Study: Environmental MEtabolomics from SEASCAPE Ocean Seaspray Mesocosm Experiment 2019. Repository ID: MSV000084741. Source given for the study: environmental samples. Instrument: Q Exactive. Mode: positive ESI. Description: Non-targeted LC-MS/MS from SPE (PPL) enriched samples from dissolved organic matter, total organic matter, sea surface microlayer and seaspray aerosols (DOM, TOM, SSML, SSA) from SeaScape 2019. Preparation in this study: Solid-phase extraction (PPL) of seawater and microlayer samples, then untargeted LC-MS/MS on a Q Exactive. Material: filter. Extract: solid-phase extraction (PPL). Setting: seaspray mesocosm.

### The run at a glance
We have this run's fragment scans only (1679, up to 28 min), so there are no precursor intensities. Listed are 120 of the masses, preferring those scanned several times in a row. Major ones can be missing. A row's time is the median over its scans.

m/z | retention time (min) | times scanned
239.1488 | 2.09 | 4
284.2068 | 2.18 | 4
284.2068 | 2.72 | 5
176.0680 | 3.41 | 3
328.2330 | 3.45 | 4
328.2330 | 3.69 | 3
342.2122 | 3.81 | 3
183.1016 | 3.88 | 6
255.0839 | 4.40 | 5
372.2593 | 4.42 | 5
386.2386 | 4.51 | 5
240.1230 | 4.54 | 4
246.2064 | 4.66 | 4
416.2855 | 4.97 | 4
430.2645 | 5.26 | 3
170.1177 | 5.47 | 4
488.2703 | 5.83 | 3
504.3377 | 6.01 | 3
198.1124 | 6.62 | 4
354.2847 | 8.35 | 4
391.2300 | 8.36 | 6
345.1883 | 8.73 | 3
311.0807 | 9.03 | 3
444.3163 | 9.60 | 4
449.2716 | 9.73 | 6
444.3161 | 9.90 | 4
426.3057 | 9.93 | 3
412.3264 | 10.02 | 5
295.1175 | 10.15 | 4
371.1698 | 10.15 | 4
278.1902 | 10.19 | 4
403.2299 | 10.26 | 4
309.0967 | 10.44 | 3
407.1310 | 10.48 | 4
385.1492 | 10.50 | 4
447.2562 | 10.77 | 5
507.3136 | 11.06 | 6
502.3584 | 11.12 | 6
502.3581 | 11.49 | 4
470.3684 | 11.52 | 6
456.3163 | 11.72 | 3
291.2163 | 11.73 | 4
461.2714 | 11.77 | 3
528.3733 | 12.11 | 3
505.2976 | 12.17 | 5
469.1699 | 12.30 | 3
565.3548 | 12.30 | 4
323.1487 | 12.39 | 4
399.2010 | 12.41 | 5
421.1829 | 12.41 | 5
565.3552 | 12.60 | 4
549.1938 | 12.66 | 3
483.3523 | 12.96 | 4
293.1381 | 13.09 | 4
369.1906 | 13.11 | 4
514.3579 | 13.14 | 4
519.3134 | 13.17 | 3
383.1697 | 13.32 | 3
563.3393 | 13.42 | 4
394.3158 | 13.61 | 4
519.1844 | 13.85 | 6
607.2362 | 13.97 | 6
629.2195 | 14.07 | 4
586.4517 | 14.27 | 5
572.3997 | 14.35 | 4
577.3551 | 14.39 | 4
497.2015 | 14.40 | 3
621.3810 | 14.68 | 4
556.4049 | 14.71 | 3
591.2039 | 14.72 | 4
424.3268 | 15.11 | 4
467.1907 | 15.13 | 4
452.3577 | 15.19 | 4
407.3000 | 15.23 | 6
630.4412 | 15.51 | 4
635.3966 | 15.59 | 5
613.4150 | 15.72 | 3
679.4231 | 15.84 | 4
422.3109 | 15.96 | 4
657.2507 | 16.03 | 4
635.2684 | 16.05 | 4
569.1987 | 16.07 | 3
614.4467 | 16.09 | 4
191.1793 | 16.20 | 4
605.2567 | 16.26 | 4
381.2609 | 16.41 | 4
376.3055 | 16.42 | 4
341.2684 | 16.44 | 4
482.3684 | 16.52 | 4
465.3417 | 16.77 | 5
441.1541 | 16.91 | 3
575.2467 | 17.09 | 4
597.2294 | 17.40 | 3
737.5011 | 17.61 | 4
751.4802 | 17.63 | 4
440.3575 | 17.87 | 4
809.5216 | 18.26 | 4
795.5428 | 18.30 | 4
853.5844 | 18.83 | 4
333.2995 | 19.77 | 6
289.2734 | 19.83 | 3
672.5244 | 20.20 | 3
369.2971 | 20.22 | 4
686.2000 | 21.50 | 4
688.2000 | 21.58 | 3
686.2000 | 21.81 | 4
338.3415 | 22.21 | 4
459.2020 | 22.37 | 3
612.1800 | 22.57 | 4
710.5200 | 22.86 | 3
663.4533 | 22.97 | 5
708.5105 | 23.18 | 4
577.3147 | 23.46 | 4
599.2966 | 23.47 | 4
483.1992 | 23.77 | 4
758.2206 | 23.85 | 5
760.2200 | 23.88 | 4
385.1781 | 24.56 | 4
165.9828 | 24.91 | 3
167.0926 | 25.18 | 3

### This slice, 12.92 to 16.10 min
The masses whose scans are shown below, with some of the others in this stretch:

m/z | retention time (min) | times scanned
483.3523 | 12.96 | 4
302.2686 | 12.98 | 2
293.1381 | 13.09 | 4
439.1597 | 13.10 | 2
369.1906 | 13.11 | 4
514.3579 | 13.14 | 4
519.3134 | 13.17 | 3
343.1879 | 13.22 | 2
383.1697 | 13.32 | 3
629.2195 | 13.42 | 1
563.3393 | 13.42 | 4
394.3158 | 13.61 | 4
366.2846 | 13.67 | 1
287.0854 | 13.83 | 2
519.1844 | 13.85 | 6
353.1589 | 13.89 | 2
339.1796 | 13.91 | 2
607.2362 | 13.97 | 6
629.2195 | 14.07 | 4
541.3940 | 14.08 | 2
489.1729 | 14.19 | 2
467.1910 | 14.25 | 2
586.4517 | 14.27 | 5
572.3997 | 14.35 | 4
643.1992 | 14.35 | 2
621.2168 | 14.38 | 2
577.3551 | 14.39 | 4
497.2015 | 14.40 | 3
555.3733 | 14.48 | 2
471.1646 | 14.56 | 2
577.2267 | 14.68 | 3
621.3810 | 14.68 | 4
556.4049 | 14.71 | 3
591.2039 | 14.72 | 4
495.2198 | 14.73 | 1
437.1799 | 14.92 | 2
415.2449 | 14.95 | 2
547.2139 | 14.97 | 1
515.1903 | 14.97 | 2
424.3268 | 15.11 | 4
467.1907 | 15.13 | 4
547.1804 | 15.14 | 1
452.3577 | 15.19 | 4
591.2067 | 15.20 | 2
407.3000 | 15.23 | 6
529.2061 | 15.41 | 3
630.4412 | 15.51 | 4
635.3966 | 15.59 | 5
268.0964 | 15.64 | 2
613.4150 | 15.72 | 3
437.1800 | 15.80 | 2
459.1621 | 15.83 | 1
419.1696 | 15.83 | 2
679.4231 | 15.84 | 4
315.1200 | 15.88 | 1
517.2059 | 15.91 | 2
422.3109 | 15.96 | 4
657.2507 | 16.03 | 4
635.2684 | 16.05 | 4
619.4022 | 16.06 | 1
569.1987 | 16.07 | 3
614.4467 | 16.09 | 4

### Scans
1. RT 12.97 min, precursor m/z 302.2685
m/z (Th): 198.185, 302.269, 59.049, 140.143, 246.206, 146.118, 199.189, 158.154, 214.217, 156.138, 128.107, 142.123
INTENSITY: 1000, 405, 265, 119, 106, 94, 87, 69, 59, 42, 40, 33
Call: Composition C17H36NO3+; not identified further.
Annotated peaks:
- 59.049: C3H7O+
- 140.143: C9H18N+
- 146.118: C7H16NO2+
- 156.138: C9H18NO+
- 158.154: C9H20NO+
- 198.185: C12H24NO+
- 214.217: C13H28NO+
- 246.206: C13H28NO3+
- 302.269: C17H36NO3+ precursor

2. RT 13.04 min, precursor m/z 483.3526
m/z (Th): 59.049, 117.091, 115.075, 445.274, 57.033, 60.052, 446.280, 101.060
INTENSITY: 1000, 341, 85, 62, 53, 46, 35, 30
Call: [M+H]+ of PPG (8) (C24H50O9); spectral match. CC(O)COC(C)COC(C)COC(C)COC(C)COC(C)COC(C)COC(C)CO.
Annotated peaks:
- 57.033: C3H5O+
- 59.049: C3H7O+
- 115.075: C6H11O2+
- 117.091: C6H13O2+

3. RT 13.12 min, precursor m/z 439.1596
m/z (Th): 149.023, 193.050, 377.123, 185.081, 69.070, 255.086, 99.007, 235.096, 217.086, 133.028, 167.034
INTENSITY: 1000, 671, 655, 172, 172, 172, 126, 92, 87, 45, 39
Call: Composition C21H27O10+; not identified further.
Annotated peaks:
- 69.070: C5H9+
- 99.007: C4H3O3+
- 133.028: C8H5O2+
- 149.023: C8H5O3+
- 185.081: C9H13O4+
- 193.050: C10H9O4+
- 217.086: C13H13O3+
- 235.096: C13H15O4+
- 255.086: C12H15O6+
- 377.123: C19H21O8+

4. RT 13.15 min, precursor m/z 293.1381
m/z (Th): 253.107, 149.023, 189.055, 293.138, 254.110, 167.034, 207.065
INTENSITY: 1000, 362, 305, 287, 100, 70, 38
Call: Ion formula probably C16H21O5+.
Annotated peaks:
- 149.023: C8H5O3+
- 167.034: C8H7O4+
- 189.055: C11H9O3+
- 253.107: C13H17O5+
- 293.138: C16H21O5+ precursor

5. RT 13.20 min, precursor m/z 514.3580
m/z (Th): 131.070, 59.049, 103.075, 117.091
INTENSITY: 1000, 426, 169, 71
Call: Likely formula C24H48O10 ([M+NH4]+, ion C24H52NO10+).
Annotated peaks:
- 59.049: C3H7O+
- 103.075: C5H11O2+
- 117.091: C6H13O2+
- 131.070: C6H11O3+
Structure candidates for C24H48O10 [M+NH4]+, most likely first:
- CC(O)COC(C)COC(C)COC(C)COC(C)COC(C)COC(C)COC(C)C(=O)O (in silico) 0.16
- CC(O)COC(C)COC(C)COC(C)C(=O)OC(C)COC(C)COC(C)COC(C)CO 0.08
- CC(O)COC(C)COC(C)COC(C)COC(C)COC(C)COC(C)COCCC(=O)O 0.04
- something else 0.72

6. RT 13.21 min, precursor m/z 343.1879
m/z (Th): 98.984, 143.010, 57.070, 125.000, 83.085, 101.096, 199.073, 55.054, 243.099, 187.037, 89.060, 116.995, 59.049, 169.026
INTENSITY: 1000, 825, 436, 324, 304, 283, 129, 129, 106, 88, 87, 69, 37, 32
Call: Likely formula C14H31O7P ([M+H]+, ion C14H32O7P+).
Annotated peaks:
- 55.054: C4H7+
- 57.070: C4H9+
- 83.085: C6H11+
- 89.060: C4H9O2+
- 98.984: H4O4P+
- 101.096: C6H13O+
- 125.000: C2H6O4P+
- 143.010: C2H8O5P+
- 187.037: C4H12O6P+
- 199.073: C6H16O5P+
- 243.099: C8H20O6P+

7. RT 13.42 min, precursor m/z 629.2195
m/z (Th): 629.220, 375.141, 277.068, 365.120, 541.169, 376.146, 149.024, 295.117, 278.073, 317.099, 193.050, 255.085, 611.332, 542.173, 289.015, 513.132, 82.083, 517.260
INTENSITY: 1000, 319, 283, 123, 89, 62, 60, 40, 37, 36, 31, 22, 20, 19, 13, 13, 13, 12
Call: Likely formula C30H38O13 ([M+Na]+, ion C30H38NaO13+).
Annotated peaks:
- 149.024: C8H5O3+
- 193.050: C10H9O4+
- 255.085: C12H15O6+
- 277.068: C12H14NaO6+
- 289.015: C8H10NaO10+
- 295.117: C15H19O6+
- 317.099: C15H18NaO6+
- 365.120: C16H22NaO8+
- 375.141: C18H24NaO7+
- 629.220: C30H38NaO13+ precursor

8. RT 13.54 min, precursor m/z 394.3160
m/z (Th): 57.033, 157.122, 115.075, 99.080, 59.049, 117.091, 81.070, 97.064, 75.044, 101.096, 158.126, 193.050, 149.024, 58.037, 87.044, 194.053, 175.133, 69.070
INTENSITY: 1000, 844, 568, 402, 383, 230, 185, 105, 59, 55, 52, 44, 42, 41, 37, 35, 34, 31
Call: Likely formula C20H40O6 ([M+NH4]+, ion C20H44NO6+). Class: Organooxygen compounds.
Annotated peaks:
- 57.033: C3H5O+
- 59.049: C3H7O+
- 75.044: C3H7O2+
- 81.070: C6H9+
- 97.064: C6H9O+
- 99.080: C6H11O+
- 101.096: C6H13O+
- 115.075: C6H11O2+
- 117.091: C6H13O2+
- 157.122: C9H17O2+
Structure candidates for C20H40O6 [M+NH4]+, most likely first:
- C=CCOCC(C)OCC(C)OCC(C)OCC(C)OCC(C)OCC (in silico) 0.08
- C=CCOC(C)COC(C)COC(C)COC(C)COC(C)COCC (in silico) 0.04
- something else 0.88

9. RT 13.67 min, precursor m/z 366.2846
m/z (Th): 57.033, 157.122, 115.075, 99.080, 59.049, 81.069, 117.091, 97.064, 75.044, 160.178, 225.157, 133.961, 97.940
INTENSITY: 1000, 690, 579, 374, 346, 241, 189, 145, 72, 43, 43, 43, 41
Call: Likely formula C18H36O6 ([M+NH4]+, ion C18H40NO6+).
Annotated peaks:
- 57.033: C3H5O+
- 59.049: C3H7O+
- 75.044: C3H7O2+
- 81.069: C6H9+
- 97.064: C6H9O+
- 99.080: C6H11O+
- 115.075: C6H11O2+
- 117.091: C6H13O2+
- 157.122: C9H17O2+
Structure candidates for C18H36O6 [M+NH4]+, most likely first:
- C=CCOCC(C)OCC(C)OCC(C)OCC(C)OCC(C)O 0.38
- C=CCOC(C)COC(C)COC(C)COC(C)COC(C)CO 0.17
- CC1COC(C)COC(C)COC(C)COC(C)COC(C)CO1 0.16
- something else 0.29

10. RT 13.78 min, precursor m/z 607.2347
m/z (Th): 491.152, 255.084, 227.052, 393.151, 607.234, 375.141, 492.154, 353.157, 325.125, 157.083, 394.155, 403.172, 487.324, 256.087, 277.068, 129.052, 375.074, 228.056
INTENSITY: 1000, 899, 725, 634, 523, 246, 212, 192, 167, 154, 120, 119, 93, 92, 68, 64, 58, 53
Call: Likely formula C28H40O13 ([M+Na]+, ion C28H40NaO13+).
Annotated peaks:
- 129.052: C4H10NaO3+
- 157.083: C6H14NaO3+
- 227.052: C8H12NaO6+
- 255.084: C10H16NaO6+
- 277.068: C12H14NaO6+
- 325.125: C14H22NaO7+
- 353.157: C16H26NaO7+
- 375.141: C18H24NaO7+
- 393.151: C18H26NaO8+
- 403.172: C20H28NaO7+
- 491.152: C22H28NaO11+
- 607.234: C28H40NaO13+ precursor

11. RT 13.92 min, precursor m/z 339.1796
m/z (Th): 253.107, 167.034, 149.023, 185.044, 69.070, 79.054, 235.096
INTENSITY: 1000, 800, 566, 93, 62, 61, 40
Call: Likely formula C18H26O6 ([M+H]+, ion C18H27O6+).
Annotated peaks:
- 69.070: C5H9+
- 79.054: C6H7+
- 149.023: C8H5O3+
- 167.034: C8H7O4+
- 185.044: C8H9O5+
- 235.096: C13H15O4+
- 253.107: C13H17O5+
Structure candidates for C18H26O6 [M+H]+, most likely first:
- bis(3-hydroxy-2,2-dimethylpropyl) benzene-1,4-dicarboxylate, CC(C)(CO)COC(=O)c1ccc(C(=O)OCC(C)(C)CO)cc1 0.29
- bis(5-hydroxypentyl) benzene-1,4-dicarboxylate, O=C(OCCCCCO)c1ccc(C(=O)OCCCCCO)cc1 0.19
- something else 0.52

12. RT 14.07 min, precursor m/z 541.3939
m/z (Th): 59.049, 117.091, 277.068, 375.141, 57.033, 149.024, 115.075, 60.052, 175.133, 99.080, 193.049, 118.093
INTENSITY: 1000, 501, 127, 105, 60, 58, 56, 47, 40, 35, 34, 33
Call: [M+H]+, C27H56O10, CC(O)COC(C)COC(C)COC(C)COC(C)COC(C)COC(C)COC(C)COC(C)CO, PPG (9) [level 2].
Annotated peaks:
- 57.033: C3H5O+
- 59.049: C3H7O+
- 99.080: C6H11O+
- 115.075: C6H11O2+
- 117.091: C6H13O2+
- 175.133: C9H19O3+

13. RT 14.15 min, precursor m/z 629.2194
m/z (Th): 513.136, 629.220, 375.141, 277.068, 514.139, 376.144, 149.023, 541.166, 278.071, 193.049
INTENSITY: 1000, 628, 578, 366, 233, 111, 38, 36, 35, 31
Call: Likely formula C30H38O13 ([M+Na]+, ion C30H38NaO13+).
Annotated peaks:
- 277.068: C12H14NaO6+
- 375.141: C18H24NaO7+
- 513.136: C24H26NaO11+
- 629.220: C30H38NaO13+ precursor

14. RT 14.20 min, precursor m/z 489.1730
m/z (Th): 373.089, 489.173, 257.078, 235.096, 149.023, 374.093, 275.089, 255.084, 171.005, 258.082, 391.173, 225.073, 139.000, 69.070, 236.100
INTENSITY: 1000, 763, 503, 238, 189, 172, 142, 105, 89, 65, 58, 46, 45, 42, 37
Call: Likely formula C23H30O10 ([M+Na]+, ion C23H30NaO10+).
Annotated peaks:
- 69.070: C5H9+
- 139.000: C4H4NaO4+
- 149.023: C8H5O3+
- 225.073: C9H14NaO5+
- 235.096: C13H15O4+
- 255.084: C10H16NaO6+
- 257.078: C13H14NaO4+
- 275.089: C13H16NaO5+
- 373.089: C17H18NaO8+
- 489.173: C23H30NaO10+ precursor

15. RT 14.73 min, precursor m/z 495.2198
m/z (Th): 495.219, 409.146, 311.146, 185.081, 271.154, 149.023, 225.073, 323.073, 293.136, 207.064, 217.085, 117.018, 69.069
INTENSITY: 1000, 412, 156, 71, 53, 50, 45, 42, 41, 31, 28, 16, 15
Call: Ion formula probably C23H36NaO10+.
Annotated peaks:
- 149.023: C8H5O3+
- 185.081: C9H13O4+
- 207.064: C11H11O4+
- 217.085: C13H13O3+
- 225.073: C9H14NaO5+
- 271.154: C14H23O5+
- 293.136: C14H22NaO5+
- 311.146: C14H24NaO6+
- 323.073: C13H16NaO8+
- 409.146: C18H26NaO9+
- 495.219: C23H36NaO10+ precursor

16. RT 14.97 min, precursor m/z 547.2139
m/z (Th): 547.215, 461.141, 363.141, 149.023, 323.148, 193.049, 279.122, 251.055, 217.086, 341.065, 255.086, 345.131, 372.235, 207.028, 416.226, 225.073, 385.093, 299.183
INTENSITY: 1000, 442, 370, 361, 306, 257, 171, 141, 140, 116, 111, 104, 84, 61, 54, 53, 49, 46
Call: Likely formula C26H36O11 ([M+Na]+, ion C26H36NaO11+).
Annotated peaks:
- 149.023: C8H5O3+
- 193.049: C10H9O4+
- 207.028: C10H7O5+
- 217.086: C13H13O3+
- 225.073: C9H14NaO5+
- 251.055: C12H11O6+
- 255.086: C12H15O6+
- 279.122: C15H19O5+
- 299.183: C14H28NaO5+
- 323.148: C17H23O6+
- 345.131: C17H22NaO6+
- 363.141: C17H24NaO7+
- 547.215: C26H36NaO11+ precursor

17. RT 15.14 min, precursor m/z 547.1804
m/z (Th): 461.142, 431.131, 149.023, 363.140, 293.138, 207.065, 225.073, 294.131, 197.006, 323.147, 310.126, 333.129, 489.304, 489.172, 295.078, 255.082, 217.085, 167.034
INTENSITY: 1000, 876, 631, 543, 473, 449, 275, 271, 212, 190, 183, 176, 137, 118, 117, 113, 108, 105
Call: Ion formula probably C27H31O12+. This ion alone may not settle the call.
Annotated peaks:
- 149.023: C8H5O3+
- 167.034: C8H7O4+
- 207.065: C11H11O4+
- 217.085: C13H13O3+
- 293.138: C16H21O5+
- 323.147: C17H23O6+
- 431.131: C22H23O9+
- 461.142: C23H25O10+

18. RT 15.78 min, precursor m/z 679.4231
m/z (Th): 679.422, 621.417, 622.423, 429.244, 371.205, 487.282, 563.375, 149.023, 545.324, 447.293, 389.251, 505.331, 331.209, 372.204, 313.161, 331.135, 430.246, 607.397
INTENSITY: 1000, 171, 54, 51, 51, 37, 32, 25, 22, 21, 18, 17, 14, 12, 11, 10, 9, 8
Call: Ion formula probably C32H64NaO13+.
Annotated peaks:
- 149.023: C8H5O3+
- 313.161: C14H26NaO6+
- 331.135: C13H24NaO8+
- 331.209: C15H32NaO6+
- 429.244: C20H38NaO8+
- 563.375: C27H56NaO10+
- 621.417: C30H62NaO11+
- 679.422: C32H64NaO13+ precursor
Structure candidates for C32H64O13 [M+Na]+, most likely first:
- CC(O)COC(C)COC(C)COC(C)COC(C)COC(C)COC(C)COC(C)COC(C)COC(C)COCC(=O)O (in silico) 0.14
- something else 0.86

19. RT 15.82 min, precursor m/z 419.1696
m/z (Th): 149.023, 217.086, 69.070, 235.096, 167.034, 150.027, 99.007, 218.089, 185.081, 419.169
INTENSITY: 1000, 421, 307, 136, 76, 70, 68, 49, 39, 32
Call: Ion formula probably C22H27O8+.
Annotated peaks:
- 69.070: C5H9+
- 99.007: C4H3O3+
- 149.023: C8H5O3+
- 167.034: C8H7O4+
- 217.086: C13H13O3+
- 235.096: C13H15O4+
- 419.169: C22H27O8+ precursor

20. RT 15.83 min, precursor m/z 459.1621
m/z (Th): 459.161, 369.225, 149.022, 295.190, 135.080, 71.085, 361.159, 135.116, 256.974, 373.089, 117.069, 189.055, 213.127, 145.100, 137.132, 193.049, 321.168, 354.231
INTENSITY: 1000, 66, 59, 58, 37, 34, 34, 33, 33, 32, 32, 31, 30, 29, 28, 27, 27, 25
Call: Ion formula probably C22H28NaO9+.
Annotated peaks:
- 71.085: C5H11+
- 117.069: C9H9+
- 135.080: C9H11O+
- 135.116: C10H15+
- 137.132: C10H17+
- 145.100: C11H13+
- 149.022: C8H5O3+
- 189.055: C11H9O3+
- 193.049: C10H9O4+
- 213.127: C15H17O+
- 373.089: C17H18NaO8+
- 459.161: C22H28NaO9+ precursor

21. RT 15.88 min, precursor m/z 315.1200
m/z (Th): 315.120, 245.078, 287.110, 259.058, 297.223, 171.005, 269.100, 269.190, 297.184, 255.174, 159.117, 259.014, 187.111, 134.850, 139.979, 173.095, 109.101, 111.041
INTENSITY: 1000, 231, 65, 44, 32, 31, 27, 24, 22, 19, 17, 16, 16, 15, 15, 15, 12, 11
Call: Likely formula C16H20O5 ([M+Na]+, ion C16H20NaO5+).
Annotated peaks:
- 109.101: C8H13+
- 111.041: C4H8NaO2+
- 159.117: C12H15+
- 173.095: C12H13O+
- 187.111: C13H15O+
- 245.078: C12H14NaO4+
- 259.058: C12H12NaO5+
- 315.120: C16H20NaO5+ precursor
Structure candidates for C16H20O5 [M+Na]+, most likely first:
- CCCCOC(=O)c1ccccc1C(=O)OCC1(C)CO1 (in silico) 0.08
- 2-O-butanoyl 1-O-butyl benzene-1,2-dicarboxylate, CCCCOC(=O)c1ccccc1C(=O)OC(=O)CCC 0.07
- something else 0.85

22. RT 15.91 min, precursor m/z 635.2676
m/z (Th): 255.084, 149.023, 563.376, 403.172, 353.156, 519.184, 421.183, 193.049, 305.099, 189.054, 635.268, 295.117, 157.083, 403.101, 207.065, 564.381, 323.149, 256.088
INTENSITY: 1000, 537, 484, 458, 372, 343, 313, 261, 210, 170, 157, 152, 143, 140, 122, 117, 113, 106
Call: Ion formula probably C30H44NaO13+.
Annotated peaks:
- 149.023: C8H5O3+
- 157.083: C6H14NaO3+
- 189.054: C11H9O3+
- 193.049: C10H9O4+
- 207.065: C11H11O4+
- 255.084: C10H16NaO6+
- 295.117: C15H19O6+
- 305.099: C14H18NaO6+
- 323.149: C17H23O6+
- 353.156: C16H26NaO7+
- 403.172: C20H28NaO7+
- 421.183: C20H30NaO8+
- 519.184: C24H32NaO11+
- 635.268: C30H44NaO13+ precursor

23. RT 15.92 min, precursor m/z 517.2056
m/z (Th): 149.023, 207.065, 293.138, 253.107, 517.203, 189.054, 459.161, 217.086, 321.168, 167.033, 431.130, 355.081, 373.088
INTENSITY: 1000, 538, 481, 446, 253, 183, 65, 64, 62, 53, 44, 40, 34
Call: Likely formula C27H32O10 ([M+H]+, ion C27H33O10+).
Annotated peaks:
- 149.023: C8H5O3+
- 167.033: C8H7O4+
- 189.054: C11H9O3+
- 207.065: C11H11O4+
- 217.086: C13H13O3+
- 253.107: C13H17O5+
- 293.138: C16H21O5+
- 355.081: C19H15O7+
- 517.203: C27H33O10+ precursor

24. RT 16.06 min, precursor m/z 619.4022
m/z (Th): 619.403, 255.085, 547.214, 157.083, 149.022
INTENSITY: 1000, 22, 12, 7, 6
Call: Composition C30H60NaO11+; not identified further. This ion alone may not settle the call.

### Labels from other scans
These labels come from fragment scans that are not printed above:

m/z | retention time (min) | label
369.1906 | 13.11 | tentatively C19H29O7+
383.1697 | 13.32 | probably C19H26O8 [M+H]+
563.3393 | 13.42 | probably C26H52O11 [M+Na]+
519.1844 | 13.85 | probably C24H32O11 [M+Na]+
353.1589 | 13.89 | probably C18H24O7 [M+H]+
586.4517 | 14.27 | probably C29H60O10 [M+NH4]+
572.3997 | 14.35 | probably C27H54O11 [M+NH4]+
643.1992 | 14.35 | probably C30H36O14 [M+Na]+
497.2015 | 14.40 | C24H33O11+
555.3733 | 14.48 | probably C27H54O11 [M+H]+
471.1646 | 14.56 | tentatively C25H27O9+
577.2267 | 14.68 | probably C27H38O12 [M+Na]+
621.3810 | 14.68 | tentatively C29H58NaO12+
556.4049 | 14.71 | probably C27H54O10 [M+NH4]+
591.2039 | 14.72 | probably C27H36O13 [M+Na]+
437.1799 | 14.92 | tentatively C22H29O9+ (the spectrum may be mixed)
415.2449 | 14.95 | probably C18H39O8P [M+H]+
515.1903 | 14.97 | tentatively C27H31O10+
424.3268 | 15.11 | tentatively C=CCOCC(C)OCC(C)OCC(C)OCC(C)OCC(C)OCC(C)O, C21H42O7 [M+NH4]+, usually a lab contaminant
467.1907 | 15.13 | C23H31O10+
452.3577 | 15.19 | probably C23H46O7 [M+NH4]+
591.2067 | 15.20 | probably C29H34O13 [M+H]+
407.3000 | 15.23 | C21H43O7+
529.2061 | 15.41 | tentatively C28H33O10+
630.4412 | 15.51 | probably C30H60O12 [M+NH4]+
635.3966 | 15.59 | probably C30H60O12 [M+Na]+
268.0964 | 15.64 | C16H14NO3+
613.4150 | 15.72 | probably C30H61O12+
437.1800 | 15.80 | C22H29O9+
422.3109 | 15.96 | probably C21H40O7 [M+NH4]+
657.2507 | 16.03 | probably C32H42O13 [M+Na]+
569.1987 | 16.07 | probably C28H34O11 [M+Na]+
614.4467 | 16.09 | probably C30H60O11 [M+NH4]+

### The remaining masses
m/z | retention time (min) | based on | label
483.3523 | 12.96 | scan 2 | putatively PPG (8), C24H50O9 [M+H]+, usually a lab contaminant
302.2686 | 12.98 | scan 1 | C17H36NO3+
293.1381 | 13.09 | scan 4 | tentatively C16H21O5+
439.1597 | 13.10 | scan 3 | C21H27O10+
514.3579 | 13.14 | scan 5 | probably C24H48O10 [M+NH4]+
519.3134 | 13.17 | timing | probably [M+Na]+ of the molecule that gives 514.3579 (C24H48O10)
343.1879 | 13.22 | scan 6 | probably C14H31O7P [M+H]+
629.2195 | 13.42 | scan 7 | probably C30H38O13 [M+Na]+
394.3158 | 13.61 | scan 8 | probably C20H40O6 [M+NH4]+
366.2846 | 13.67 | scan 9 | probably C18H36O6 [M+NH4]+
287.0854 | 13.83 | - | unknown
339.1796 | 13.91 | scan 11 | probably C18H26O6 [M+H]+
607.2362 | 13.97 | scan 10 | probably C28H40O13 [M+Na]+
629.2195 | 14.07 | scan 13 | probably C30H38O13 [M+Na]+
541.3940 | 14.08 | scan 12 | putatively PPG (9), C27H56O10 [M+H]+, usually a lab contaminant
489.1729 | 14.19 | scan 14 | probably C23H30O10 [M+Na]+
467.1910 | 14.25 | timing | probably [M+H]+ of the molecule that gives 489.1729 (C23H30O10)
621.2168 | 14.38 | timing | probably [M+H]+ of the molecule that gives 643.1992 (C30H36O14)
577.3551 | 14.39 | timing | probably [M+Na]+ of the molecule that gives 572.3997 (C27H54O11)
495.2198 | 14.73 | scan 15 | tentatively C23H36NaO10+
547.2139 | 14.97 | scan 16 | probably C26H36O11 [M+Na]+
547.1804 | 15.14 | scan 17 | tentatively C27H31O12+
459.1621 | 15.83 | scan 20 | tentatively C22H28NaO9+
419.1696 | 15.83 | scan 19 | tentatively C22H27O8+
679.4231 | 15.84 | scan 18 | tentatively C32H64NaO13+
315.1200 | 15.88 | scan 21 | probably C16H20O5 [M+Na]+
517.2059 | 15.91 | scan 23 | probably C27H32O10 [M+H]+
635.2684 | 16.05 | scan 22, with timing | tentatively C30H44NaO13+, though it may just be [M+H]+ of the molecule that gives 657.2507 (C32H42O13)
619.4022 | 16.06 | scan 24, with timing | probably [M+Na]+ of the molecule that gives 614.4467 (C30H60O11)

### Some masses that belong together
- At 13.14 min, 2 masses probably come from one molecule, C24H48O10: 514.3579 [M+NH4]+ and 519.3134 [M+Na]+.
- At 14.19 min, 2 masses probably come from one molecule, C23H30O10: 489.1729 [M+Na]+ and 467.1910 [M+H]+.
- At 14.35 min, 2 masses probably come from one molecule, C27H54O11: 572.3997 [M+NH4]+ and 577.3551 [M+Na]+.
- At 14.35 min, 2 masses probably come from one molecule, C30H36O14: 643.1992 [M+Na]+ and 621.2168 [M+H]+.
- At 16.09 min, 2 masses probably come from one molecule, C30H60O11: 614.4467 [M+NH4]+ and 619.4022 [M+Na]+.